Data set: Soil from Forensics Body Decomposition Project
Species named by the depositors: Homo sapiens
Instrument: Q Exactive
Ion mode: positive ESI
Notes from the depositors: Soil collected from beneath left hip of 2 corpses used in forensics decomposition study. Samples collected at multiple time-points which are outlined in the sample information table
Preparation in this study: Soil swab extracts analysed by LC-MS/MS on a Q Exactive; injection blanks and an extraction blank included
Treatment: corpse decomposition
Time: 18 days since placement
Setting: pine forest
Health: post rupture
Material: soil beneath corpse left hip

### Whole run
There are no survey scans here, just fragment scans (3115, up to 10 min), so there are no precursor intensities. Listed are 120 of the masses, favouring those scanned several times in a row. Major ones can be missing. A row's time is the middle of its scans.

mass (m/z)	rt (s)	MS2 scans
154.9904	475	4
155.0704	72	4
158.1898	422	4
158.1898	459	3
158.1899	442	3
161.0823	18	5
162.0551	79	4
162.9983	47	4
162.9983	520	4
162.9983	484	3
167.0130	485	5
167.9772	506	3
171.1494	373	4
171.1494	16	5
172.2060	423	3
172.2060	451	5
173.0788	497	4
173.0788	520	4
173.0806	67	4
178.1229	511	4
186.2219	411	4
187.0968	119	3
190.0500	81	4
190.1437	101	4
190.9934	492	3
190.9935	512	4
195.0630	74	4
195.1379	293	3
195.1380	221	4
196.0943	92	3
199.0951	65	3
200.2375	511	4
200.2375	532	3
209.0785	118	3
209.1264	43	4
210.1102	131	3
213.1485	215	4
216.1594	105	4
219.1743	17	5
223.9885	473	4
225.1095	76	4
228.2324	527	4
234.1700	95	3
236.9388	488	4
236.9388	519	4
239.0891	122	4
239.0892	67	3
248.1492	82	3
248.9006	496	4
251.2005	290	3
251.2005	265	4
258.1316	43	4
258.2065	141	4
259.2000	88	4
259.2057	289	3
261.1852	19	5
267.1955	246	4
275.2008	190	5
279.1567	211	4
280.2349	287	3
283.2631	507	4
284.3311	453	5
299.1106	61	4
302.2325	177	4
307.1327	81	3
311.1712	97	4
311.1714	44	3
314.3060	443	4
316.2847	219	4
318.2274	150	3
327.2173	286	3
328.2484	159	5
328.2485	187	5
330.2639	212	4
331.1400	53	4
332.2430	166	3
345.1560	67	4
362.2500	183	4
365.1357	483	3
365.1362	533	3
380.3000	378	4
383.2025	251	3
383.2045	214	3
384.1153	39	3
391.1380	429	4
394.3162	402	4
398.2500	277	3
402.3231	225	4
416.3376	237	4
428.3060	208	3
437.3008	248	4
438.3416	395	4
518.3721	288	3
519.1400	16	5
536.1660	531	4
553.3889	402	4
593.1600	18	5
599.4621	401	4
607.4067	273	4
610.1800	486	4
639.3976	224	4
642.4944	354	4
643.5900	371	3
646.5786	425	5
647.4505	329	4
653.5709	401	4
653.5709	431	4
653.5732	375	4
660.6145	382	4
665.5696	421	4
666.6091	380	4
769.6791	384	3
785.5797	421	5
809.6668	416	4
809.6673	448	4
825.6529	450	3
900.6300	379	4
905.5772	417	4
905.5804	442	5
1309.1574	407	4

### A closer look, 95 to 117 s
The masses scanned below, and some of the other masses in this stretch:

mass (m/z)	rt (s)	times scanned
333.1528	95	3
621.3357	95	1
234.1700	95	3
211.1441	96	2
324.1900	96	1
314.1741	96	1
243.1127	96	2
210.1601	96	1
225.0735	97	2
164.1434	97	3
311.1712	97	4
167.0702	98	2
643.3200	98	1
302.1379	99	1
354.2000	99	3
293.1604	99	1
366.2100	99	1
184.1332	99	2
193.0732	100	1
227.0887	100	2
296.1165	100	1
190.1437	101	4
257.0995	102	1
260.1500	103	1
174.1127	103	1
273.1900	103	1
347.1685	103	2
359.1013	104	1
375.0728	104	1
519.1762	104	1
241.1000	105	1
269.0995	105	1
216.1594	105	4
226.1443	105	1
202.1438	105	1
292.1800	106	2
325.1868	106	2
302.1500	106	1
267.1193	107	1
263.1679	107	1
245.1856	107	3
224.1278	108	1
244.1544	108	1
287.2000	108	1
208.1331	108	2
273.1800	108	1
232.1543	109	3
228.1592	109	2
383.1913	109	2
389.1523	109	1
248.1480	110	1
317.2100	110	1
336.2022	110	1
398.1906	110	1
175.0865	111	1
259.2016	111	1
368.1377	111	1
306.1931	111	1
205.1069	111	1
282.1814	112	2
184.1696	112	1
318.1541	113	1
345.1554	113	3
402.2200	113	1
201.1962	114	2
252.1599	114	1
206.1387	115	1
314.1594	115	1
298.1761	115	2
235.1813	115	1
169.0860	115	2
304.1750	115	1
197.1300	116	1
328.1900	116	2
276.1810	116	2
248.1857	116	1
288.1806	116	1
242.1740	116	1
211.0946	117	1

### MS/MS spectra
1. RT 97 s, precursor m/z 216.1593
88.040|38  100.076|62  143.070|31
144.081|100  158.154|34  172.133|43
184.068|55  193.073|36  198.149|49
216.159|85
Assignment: Ion C11H22NO3+, likely [M+H]+ of C11H21NO3; structure open. (p = 0.82).
Peak assignments: 88.040 C3H6NO2+ | 100.076 C5H10NO+ | 143.070 C7H11O3+ loss of C4H11N | 158.154 C9H20NO+ loss of C2H2O2 | 172.133 C9H18NO2+ loss of C2H4O | 198.149 C11H20NO2+ loss of H2O | 216.159 C11H22NO3+ (precursor)

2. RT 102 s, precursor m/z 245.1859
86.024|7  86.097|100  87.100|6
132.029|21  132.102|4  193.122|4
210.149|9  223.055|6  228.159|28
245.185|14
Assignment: Ion C12H25N2O3+, likely [M+H]+ of C12H24N2O3; structure open. (p = 0.92).
Peak assignments: 86.024 C3H4NO2+ | 86.097 C5H12N+ | 132.102 C6H14NO2+ | 210.149 C12H20NO2+ loss of H2O + NH3 | 228.159 C12H22NO3+ loss of NH3 | 245.185 C12H25N2O3+ (precursor)
Possible structures for C12H24N2O3 [M+H]+ (probability): 0.26 Leucylleucine, CC(C)CC(N)C(=O)NC(CC(C)C)C(=O)O | 0.10 H-Leu-Ile-OH, CCC(C)C(NC(=O)C(N)CC(C)C)C(=O)O | 0.03 H-Ile-Leu-OH, CCC(C)C(N)C(=O)NC(CC(C)C)C(=O)O | 0.61 other

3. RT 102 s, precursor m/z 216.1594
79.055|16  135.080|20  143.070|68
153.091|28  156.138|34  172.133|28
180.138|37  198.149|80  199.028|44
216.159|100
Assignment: The ion is C11H22NO3+. (p = 0.98).
Peak assignments: 79.055 C6H7+ | 135.080 C9H11O+ | 143.070 C7H11O3+ loss of C4H11N | 153.091 C9H13O2+ | 156.138 C9H18NO+ loss of C2H4O2 | 172.133 C9H18NO2+ loss of C2H4O | 180.138 C11H18NO+ loss of 2 H2O | 198.149 C11H20NO2+ loss of H2O | 216.159 C11H22NO3+ (precursor)

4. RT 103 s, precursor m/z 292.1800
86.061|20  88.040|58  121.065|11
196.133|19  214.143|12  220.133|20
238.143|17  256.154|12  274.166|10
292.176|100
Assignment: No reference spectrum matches. Formula: undetermined. Fragments with one fitting formula: 88.040 C3H6NO2+, 86.061 C4H8NO+.

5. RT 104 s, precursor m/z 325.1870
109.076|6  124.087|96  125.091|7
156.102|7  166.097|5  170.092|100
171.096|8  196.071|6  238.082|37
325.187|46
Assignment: Ion C15H25N4O4+, likely [M+H]+ of C15H24N4O4; structure open. (p = 1.00).
Peak assignments: 109.076 C6H9N2+ | 124.087 C6H10N3+ | 156.102 C8H14NO2+ | 166.097 C8H12N3O+ | 170.092 C7H12N3O2+ | 196.071 C8H10N3O3+ | 238.082 C10H12N3O4+ loss of C5H13N | 325.187 C15H25N4O4+ (precursor)

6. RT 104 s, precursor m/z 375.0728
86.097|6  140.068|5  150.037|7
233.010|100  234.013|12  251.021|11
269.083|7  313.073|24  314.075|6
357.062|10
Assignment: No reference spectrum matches. Formula: undetermined. Losses from the precursor: H2O to 357.062. Fragments with one fitting formula: 86.097 C5H12N+.

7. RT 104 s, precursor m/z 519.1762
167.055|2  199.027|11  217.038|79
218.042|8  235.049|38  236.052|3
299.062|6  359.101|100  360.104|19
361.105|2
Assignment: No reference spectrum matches. Ranked ion formulas (unconfirmed): C20H31N4O10S+ 0.10.

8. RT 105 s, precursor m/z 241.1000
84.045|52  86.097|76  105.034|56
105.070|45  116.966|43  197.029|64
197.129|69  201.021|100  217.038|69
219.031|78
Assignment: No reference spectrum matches. Formula: undetermined. Fragments with one fitting formula: 105.070 C8H9+, 86.097 C5H12N+, 84.045 C4H6NO+. Possible markers: 86.097 (leucine or isoleucine immonium), 84.045 (glutamate or glutamine fragment).

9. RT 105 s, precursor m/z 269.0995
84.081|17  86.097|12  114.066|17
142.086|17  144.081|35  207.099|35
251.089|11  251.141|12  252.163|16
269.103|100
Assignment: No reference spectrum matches. Formula: undetermined. Losses from the precursor: H2O to 251.089. Fragments with one fitting formula: 144.081 C10H10N+, 114.066 C4H8N3O+, 86.097 C5H12N+, 84.081 C5H10N+. Possible markers: 86.097 (leucine or isoleucine immonium), 84.081 (lysine or pipecolate immonium).

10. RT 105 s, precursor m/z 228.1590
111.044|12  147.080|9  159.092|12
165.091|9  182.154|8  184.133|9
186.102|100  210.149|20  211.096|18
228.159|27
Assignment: Elutes with scan 2, and together they fit one molecule, C12H24N2O3, as [M+H]+ there and [M+H-NH3]+ here. That would make the ion C12H22NO3+.

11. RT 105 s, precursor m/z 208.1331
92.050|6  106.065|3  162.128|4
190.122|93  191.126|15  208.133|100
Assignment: The ion is C12H18NO2+. (p = 1.00).
Peak assignments: 92.050 C6H6N+ | 162.128 C11H16N+ loss of CH2O2 | 190.122 C12H16NO+ loss of H2O | 208.133 C12H18NO2+ (precursor)

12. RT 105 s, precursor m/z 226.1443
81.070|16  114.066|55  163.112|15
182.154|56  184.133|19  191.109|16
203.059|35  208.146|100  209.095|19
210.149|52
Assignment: Ion formula probably C12H20NO3+. Another ion of the same compound would help confirm this.

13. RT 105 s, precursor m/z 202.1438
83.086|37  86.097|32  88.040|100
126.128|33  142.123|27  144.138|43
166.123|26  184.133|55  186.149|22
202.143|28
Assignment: The ion is C10H20NO3+. (p = 0.99).
Peak assignments: 83.086 C6H11+ | 86.097 C5H12N+ | 88.040 C3H6NO2+ | 126.128 C8H16N+ loss of C2H4O3 | 142.123 C8H16NO+ loss of C2H4O2 | 144.138 C8H18NO+ loss of C2H2O2 | 166.123 C10H16NO+ loss of 2 H2O | 184.133 C10H18NO2+ loss of H2O | 202.143 C10H20NO3+ (precursor)

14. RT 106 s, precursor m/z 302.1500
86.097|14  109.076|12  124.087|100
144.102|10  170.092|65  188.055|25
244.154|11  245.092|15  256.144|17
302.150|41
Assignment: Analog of FA 9:4 amide of histidine; mass difference +14.0157, +CH2. That gives C16H19N3O3 ([M+H]+). The scaffold is a hypothesis.
Peak assignments: 86.097 C5H12N+ | 109.076 C6H9N2+ | 124.087 C6H10N3+ | 144.102 C7H14NO2+ | 170.092 C7H12N3O2+ | 245.092 C13H13N2O3+ loss of C3H7N | 302.150 C16H20N3O3+ (precursor)

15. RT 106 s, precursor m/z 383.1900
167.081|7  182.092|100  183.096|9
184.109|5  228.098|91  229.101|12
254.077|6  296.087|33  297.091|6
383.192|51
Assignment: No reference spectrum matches. Formula: undetermined.

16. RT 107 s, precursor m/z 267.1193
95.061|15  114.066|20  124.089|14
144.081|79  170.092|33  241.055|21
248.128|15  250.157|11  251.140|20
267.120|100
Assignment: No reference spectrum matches. Formula: undetermined. Fragments with one fitting formula: 170.092 C7H12N3O2+, 114.066 C4H8N3O+.

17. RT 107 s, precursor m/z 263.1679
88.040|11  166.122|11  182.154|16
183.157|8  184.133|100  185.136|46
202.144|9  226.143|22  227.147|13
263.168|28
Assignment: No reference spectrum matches. Formula: undetermined. Losses from the precursor: 2 H2O to 227.147.

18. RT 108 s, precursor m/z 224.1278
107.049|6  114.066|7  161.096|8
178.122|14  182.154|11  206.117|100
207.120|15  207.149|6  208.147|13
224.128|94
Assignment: The ion is C12H18NO3+. (p = 0.99).
Peak assignments: 107.049 C7H7O+ | 161.096 C11H13O+ loss of CH5NO2 | 178.122 C11H16NO+ loss of CH2O2 | 206.117 C12H16NO2+ loss of H2O | 224.128 C12H18NO3+ (precursor)

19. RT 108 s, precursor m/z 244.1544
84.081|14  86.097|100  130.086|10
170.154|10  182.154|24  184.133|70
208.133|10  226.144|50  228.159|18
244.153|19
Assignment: The ion is C12H22NO4+. (p = 1.00).
Peak assignments: 84.081 C5H10N+ | 86.097 C5H12N+ | 130.086 C6H12NO2+ | 170.154 C10H20NO+ loss of C2H2O3 | 182.154 C11H20NO+ loss of CH2O3 | 184.133 C10H18NO2+ loss of C2H4O2 | 208.133 C12H18NO2+ loss of 2 H2O | 226.144 C12H20NO3+ loss of H2O | 244.153 C12H22NO4+ (precursor)

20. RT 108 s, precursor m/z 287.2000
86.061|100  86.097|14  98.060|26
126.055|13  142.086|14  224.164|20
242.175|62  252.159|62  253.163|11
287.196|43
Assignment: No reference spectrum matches. Formula: undetermined. Fragments with one fitting formula: 86.097 C5H12N+, 86.061 C4H8NO+.

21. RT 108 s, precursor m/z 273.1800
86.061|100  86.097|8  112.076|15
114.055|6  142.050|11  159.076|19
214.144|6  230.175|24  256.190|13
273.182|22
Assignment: Ion formula probably C13H25N2O4+. Another ion of the same compound would help confirm this. (p = 0.62).
Peak assignments: 86.061 C4H8NO+ | 86.097 C5H12N+ | 112.076 C6H10NO+ | 114.055 C5H8NO2+ | 142.050 C6H8NO3+ | 159.076 C6H11N2O3+ | 214.144 C11H20NO3+ loss of C2H5NO | 230.175 C12H24NO3+ loss of HNCO | 273.182 C13H25N2O4+ (precursor)

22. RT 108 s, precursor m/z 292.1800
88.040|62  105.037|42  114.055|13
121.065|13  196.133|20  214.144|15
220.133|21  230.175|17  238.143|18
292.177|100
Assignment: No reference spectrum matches. Formula: undetermined. Fragments with one fitting formula: 114.055 C5H8NO2+, 88.040 C3H6NO2+.

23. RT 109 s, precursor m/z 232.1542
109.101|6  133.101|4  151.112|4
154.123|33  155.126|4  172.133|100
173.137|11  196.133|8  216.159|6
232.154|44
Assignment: The ion is C11H22NO4+. (p = 1.00).
Peak assignments: 109.101 C8H13+ | 154.123 C9H16NO+ loss of C2H6O3 | 172.133 C9H18NO2+ loss of C2H4O2 | 196.133 C11H18NO2+ loss of 2 H2O | 232.154 C11H22NO4+ (precursor)

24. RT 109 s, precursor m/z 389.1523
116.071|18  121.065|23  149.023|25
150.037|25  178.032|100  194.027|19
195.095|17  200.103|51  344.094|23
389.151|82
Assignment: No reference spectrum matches. Formula: undetermined. Losses from the precursor: C2H7N to 344.094. Fragments with one fitting formula: 121.065 C8H9O+, 116.071 C5H10NO2+.

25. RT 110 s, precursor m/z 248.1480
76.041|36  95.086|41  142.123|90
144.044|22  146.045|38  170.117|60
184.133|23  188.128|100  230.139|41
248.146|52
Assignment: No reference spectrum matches. Formula: undetermined. Losses from the precursor: H2O to 230.139, C2H4O2 to 188.128, CH2O2 + H2O to 184.133. Fragments with one fitting formula: 142.123 C8H16NO+, 95.086 C7H11+.

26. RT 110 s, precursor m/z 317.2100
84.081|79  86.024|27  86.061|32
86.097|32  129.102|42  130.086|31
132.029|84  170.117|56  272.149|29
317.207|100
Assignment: Ion formula probably C15H29N2O5+. (p = 0.70).
Peak assignments: 84.081 C5H10N+ | 86.024 C3H4NO2+ | 86.097 C5H12N+ | 129.102 C6H13N2O+ | 130.086 C6H12NO2+ | 132.029 C4H6NO4+ | 170.117 C9H16NO2+ | 272.149 C13H22NO5+ loss of C2H7N | 317.207 C15H29N2O5+ (precursor)

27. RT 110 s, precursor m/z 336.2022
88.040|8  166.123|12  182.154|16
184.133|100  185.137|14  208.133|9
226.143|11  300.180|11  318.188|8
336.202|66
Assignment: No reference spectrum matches. Ranked ion formulas (unconfirmed): C15H30NO7+ 0.88. The first would be C15H29NO7 as [M+H]+. If C15H30NO7+: fragment formulas: 300.180 C15H26NO5+, 226.143 C12H20NO3+, 208.133 C12H18NO2+, 184.133 C10H18NO2+, 182.154 C11H20NO+, 166.123 C10H16NO+, 88.040 C3H6NO2+.

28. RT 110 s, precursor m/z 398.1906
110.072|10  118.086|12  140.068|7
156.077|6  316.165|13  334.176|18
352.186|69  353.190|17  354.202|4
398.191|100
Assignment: Ion formula probably C18H28N3O7+. (p = 0.64).
Peak assignments: 110.072 C5H8N3+ | 118.086 C5H12NO2+ | 156.077 C6H10N3O2+ | 316.165 C17H22N3O3+ | 334.176 C17H24N3O4+ loss of CH2O2 + H2O | 352.186 C17H26N3O5+ loss of CH2O2 | 354.202 C17H28N3O5+ loss of CO2 | 398.191 C18H28N3O7+ (precursor)

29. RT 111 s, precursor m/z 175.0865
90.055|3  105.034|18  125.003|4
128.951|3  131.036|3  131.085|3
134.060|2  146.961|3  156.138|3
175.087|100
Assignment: Ion C10H11N2O+, likely [M+H]+ of C10H10N2O; structure open.

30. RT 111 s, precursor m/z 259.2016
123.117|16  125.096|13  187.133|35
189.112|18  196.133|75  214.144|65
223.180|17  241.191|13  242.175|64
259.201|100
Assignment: Ion C13H27N2O3+, likely [M+H]+ of C13H26N2O3; structure open. (p = 0.97). Likely class: Fatty Acyls.
Peak assignments: 123.117 C9H15+ | 187.133 C10H19O3+ loss of C3H8N2 | 196.133 C11H18NO2+ | 214.144 C11H20NO3+ loss of C2H7N | 223.180 C13H23N2O+ loss of 2 H2O | 241.191 C13H25N2O2+ loss of H2O | 242.175 C13H24NO3+ loss of NH3 | 259.201 C13H27N2O3+ (precursor)
Possible structures for C13H26N2O3 [M+H]+ (probability): 0.15 NCCCCNC(=O)CCCCCCCC(=O)O (in silico) | 0.85 other

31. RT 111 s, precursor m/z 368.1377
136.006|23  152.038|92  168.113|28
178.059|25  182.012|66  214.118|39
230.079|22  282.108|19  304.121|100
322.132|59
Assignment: Ion C14H26NO8S+, likely [M+H]+ of C14H25NO8S; structure open. (p = 0.92).
Peak assignments: 136.006 C3H6NO3S+ | 152.038 C4H10NO3S+ | 182.012 C4H8NO5S+ | 230.079 C10H14O6+• | 304.121 C13H22NO5S+ loss of CH2O2 + H2O | 322.132 C13H24NO6S+ loss of CH2O2
Possible structures for C14H25NO8S [M+H]+ (probability): 0.16 O=C(O)CCCCCCCC(=O)CC(NCCS(=O)(=O)O)C(=O)O (in silico) | 0.84 other

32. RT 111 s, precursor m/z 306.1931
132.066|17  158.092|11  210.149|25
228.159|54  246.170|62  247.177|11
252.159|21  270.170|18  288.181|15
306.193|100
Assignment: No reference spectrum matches. Formula: undetermined. Fragments with one fitting formula: 158.092 C6H12N3O2+, 132.066 C5H10NO3+.

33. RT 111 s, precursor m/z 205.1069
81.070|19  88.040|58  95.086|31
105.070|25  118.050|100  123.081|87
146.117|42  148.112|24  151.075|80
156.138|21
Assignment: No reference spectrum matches. Formula: undetermined. Losses from the precursor: 3 H2O to 151.075. Fragments with one fitting formula: 105.070 C8H9+, 95.086 C7H11+, 81.070 C6H9+.

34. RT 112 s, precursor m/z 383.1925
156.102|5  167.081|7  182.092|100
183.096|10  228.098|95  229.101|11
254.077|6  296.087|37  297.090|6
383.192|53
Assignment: Ion C17H27N4O6+, likely [M+H]+ of C17H26N4O6; structure open. (p = 0.76).
Peak assignments: 156.102 C8H14NO2+ | 167.081 C8H11N2O2+ | 182.092 C8H12N3O2+ | 228.098 C9H14N3O4+ | 254.077 C10H12N3O5+ | 296.087 C12H14N3O6+ loss of C5H13N | 383.192 C17H27N4O6+ (precursor)

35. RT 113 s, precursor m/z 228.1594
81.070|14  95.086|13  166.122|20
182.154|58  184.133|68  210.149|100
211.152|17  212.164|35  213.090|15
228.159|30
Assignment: Appears at about the same time as scan 2, and together they fit one molecule, C12H24N2O3, as [M+H]+ there and [M+H-NH3]+ here. So this ion is probably C12H22NO3+.
Peak assignments: 81.070 C6H9+ | 95.086 C7H11+ | 166.122 C10H16NO+ loss of C2H6O2 | 182.154 C11H20NO+ loss of CH2O2 | 184.133 C10H18NO2+ loss of C2H4O | 210.149 C12H20NO2+ loss of H2O | 228.159 C12H22NO3+ (precursor)

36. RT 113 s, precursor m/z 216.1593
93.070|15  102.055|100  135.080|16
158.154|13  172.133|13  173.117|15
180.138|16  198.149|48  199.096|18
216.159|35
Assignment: The ion is C11H22NO3+. A better scan would help confirm this. (p = 0.92).
Peak assignments: 93.070 C7H9+ | 102.055 C4H8NO2+ | 135.080 C9H11O+ | 158.154 C9H20NO+ loss of C2H2O2 | 172.133 C9H18NO2+ loss of C2H4O | 173.117 C9H17O3+ loss of C2H5N | 180.138 C11H18NO+ loss of 2 H2O | 198.149 C11H20NO2+ loss of H2O | 216.159 C11H22NO3+ (precursor)

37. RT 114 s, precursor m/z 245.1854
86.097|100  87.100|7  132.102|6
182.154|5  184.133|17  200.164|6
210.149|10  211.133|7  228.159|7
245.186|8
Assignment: Likely Leucylleucine, CC(C)CC(N)C(=O)NC(CC(C)C)C(=O)O or a close isomer (C12H24N2O3, [M+H]+). (p = 0.81). Likely class: Carboxylic acids and derivatives.
Peak assignments: 86.097 C5H12N+ | 132.102 C6H14NO2+ | 182.154 C11H20NO+ loss of CH5NO2 | 184.133 C10H18NO2+ loss of C2H7NO | 200.164 C11H22NO2+ loss of CH3NO | 210.149 C12H20NO2+ loss of H2O + NH3 | 228.159 C12H22NO3+ loss of NH3 | 245.186 C12H25N2O3+ (precursor)
Possible structures for C12H24N2O3 [M+H]+ (probability): 0.17 Leucylleucine, CC(C)CC(N)C(=O)NC(CC(C)C)C(=O)O | 0.12 H-Leu-Ile-OH, CCC(C)C(NC(=O)C(N)CC(C)C)C(=O)O | 0.04 Isoleucylisoleucine, CCC(C)C(N)C(=O)NC(C(=O)O)C(C)CC | 0.03 H-Ile-Leu-OH, CCC(C)C(N)C(=O)NC(CC(C)C)C(=O)O | 0.03 2-(6-aminohexanoylamino)-4-methylpentanoic acid, CC(C)CC(NC(=O)CCCCCN)C(=O)O | 0.61 other

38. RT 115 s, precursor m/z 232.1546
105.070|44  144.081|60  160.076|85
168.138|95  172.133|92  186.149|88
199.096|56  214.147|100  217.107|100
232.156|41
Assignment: Ion formula probably C11H22NO4+. (p = 0.85).
Peak assignments: 105.070 C8H9+ | 144.081 C10H10N+ | 168.138 C10H18NO+ loss of CH2O2 + H2O | 172.133 C9H18NO2+ loss of C2H4O2 | 186.149 C10H20NO2+ loss of CH2O2 | 232.156 C11H22NO4+ (precursor)

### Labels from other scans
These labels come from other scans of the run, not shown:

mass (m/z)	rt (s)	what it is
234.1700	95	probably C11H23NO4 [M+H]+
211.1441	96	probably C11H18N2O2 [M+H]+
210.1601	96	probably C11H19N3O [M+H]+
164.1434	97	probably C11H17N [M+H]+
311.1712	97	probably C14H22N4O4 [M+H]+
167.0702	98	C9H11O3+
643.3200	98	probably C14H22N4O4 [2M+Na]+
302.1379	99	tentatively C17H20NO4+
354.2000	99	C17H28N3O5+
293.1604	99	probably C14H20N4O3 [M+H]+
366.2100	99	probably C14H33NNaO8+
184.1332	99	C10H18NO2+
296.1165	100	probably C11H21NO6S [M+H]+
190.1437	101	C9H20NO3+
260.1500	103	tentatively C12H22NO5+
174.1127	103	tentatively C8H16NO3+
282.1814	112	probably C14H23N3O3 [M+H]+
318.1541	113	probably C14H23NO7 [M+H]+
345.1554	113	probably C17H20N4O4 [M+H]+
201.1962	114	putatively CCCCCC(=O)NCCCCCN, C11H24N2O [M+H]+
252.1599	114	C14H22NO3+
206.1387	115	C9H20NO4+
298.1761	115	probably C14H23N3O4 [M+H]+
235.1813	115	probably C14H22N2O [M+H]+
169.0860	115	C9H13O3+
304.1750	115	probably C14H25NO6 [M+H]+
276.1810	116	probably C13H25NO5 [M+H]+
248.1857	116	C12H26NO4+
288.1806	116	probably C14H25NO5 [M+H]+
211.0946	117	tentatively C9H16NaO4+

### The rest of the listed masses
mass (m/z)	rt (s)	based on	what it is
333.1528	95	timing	probably [M+Na]+ of the molecule that gives 311.1712 (C14H22N4O4)
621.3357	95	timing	probably [2M+H]+ of the molecule that gives 311.1712 (C14H22N4O4)
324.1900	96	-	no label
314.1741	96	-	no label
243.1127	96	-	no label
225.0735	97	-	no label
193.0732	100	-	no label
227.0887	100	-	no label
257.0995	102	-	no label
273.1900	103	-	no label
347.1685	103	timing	probably [M+Na]+ of the molecule that gives 325.1868 (C15H24N4O4)
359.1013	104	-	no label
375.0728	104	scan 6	no label
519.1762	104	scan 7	no label
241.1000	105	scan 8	no label
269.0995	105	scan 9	no label
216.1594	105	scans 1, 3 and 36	probably C11H21NO3 [M+H]+
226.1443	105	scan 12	tentatively C12H20NO3+
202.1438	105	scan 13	C10H20NO3+, in a PEG-type series, so probably a contaminant
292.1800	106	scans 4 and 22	no label
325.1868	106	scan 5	probably C15H24N4O4 [M+H]+
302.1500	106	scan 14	probably C16H19N3O3 [M+H]+
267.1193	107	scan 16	no label
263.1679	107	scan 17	no label
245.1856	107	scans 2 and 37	likely Leucylleucine or an isomer, C12H24N2O3 [M+H]+
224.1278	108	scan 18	C12H18NO3+
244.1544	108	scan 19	C12H22NO4+
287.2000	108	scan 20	no label
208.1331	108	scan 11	C12H18NO2+
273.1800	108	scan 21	tentatively C13H25N2O4+
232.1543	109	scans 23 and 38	C11H22NO4+
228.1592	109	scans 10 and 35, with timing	probably [M+H-NH3]+ of the molecule that gives 245.1856 (likely Leucylleucine or an isomer)
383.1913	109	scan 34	probably C17H26N4O6 [M+H]+
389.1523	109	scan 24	no label
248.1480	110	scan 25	no label
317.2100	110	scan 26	tentatively C15H29N2O5+
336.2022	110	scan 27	no label
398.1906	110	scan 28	tentatively C18H28N3O7+
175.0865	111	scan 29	probably C10H10N2O [M+H]+
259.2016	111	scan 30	probably C13H26N2O3 [M+H]+
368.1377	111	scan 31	probably C14H25NO8S [M+H]+
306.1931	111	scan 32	no label
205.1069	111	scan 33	no label
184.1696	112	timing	probably [M+H-NH3]+ of the molecule that gives 201.1962 (putatively CCCCCC(=O)NCCCCCN)
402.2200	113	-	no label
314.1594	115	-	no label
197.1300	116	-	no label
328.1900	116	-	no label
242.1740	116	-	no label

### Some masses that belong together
- At 97 s, 3 masses probably come from one molecule, C14H22N4O4: 311.1712 [M+H]+, 333.1528 [M+Na]+ and 621.3357 [2M+H]+.
- At 106 s, 2 masses probably come from one molecule, C15H24N4O4: 325.1868 [M+H]+ and 347.1685 [M+Na]+.
- At 107 s, 2 masses probably come from one molecule, likely Leucylleucine or an isomer (C12H24N2O3): 245.1856 [M+H]+ and 228.1592 [M+H-NH3]+.
- At 114 s, 2 masses probably come from one molecule, putatively CCCCCC(=O)NCCCCCN (C11H24N2O): 201.1962 [M+H]+ and 184.1696 [M+H-NH3]+.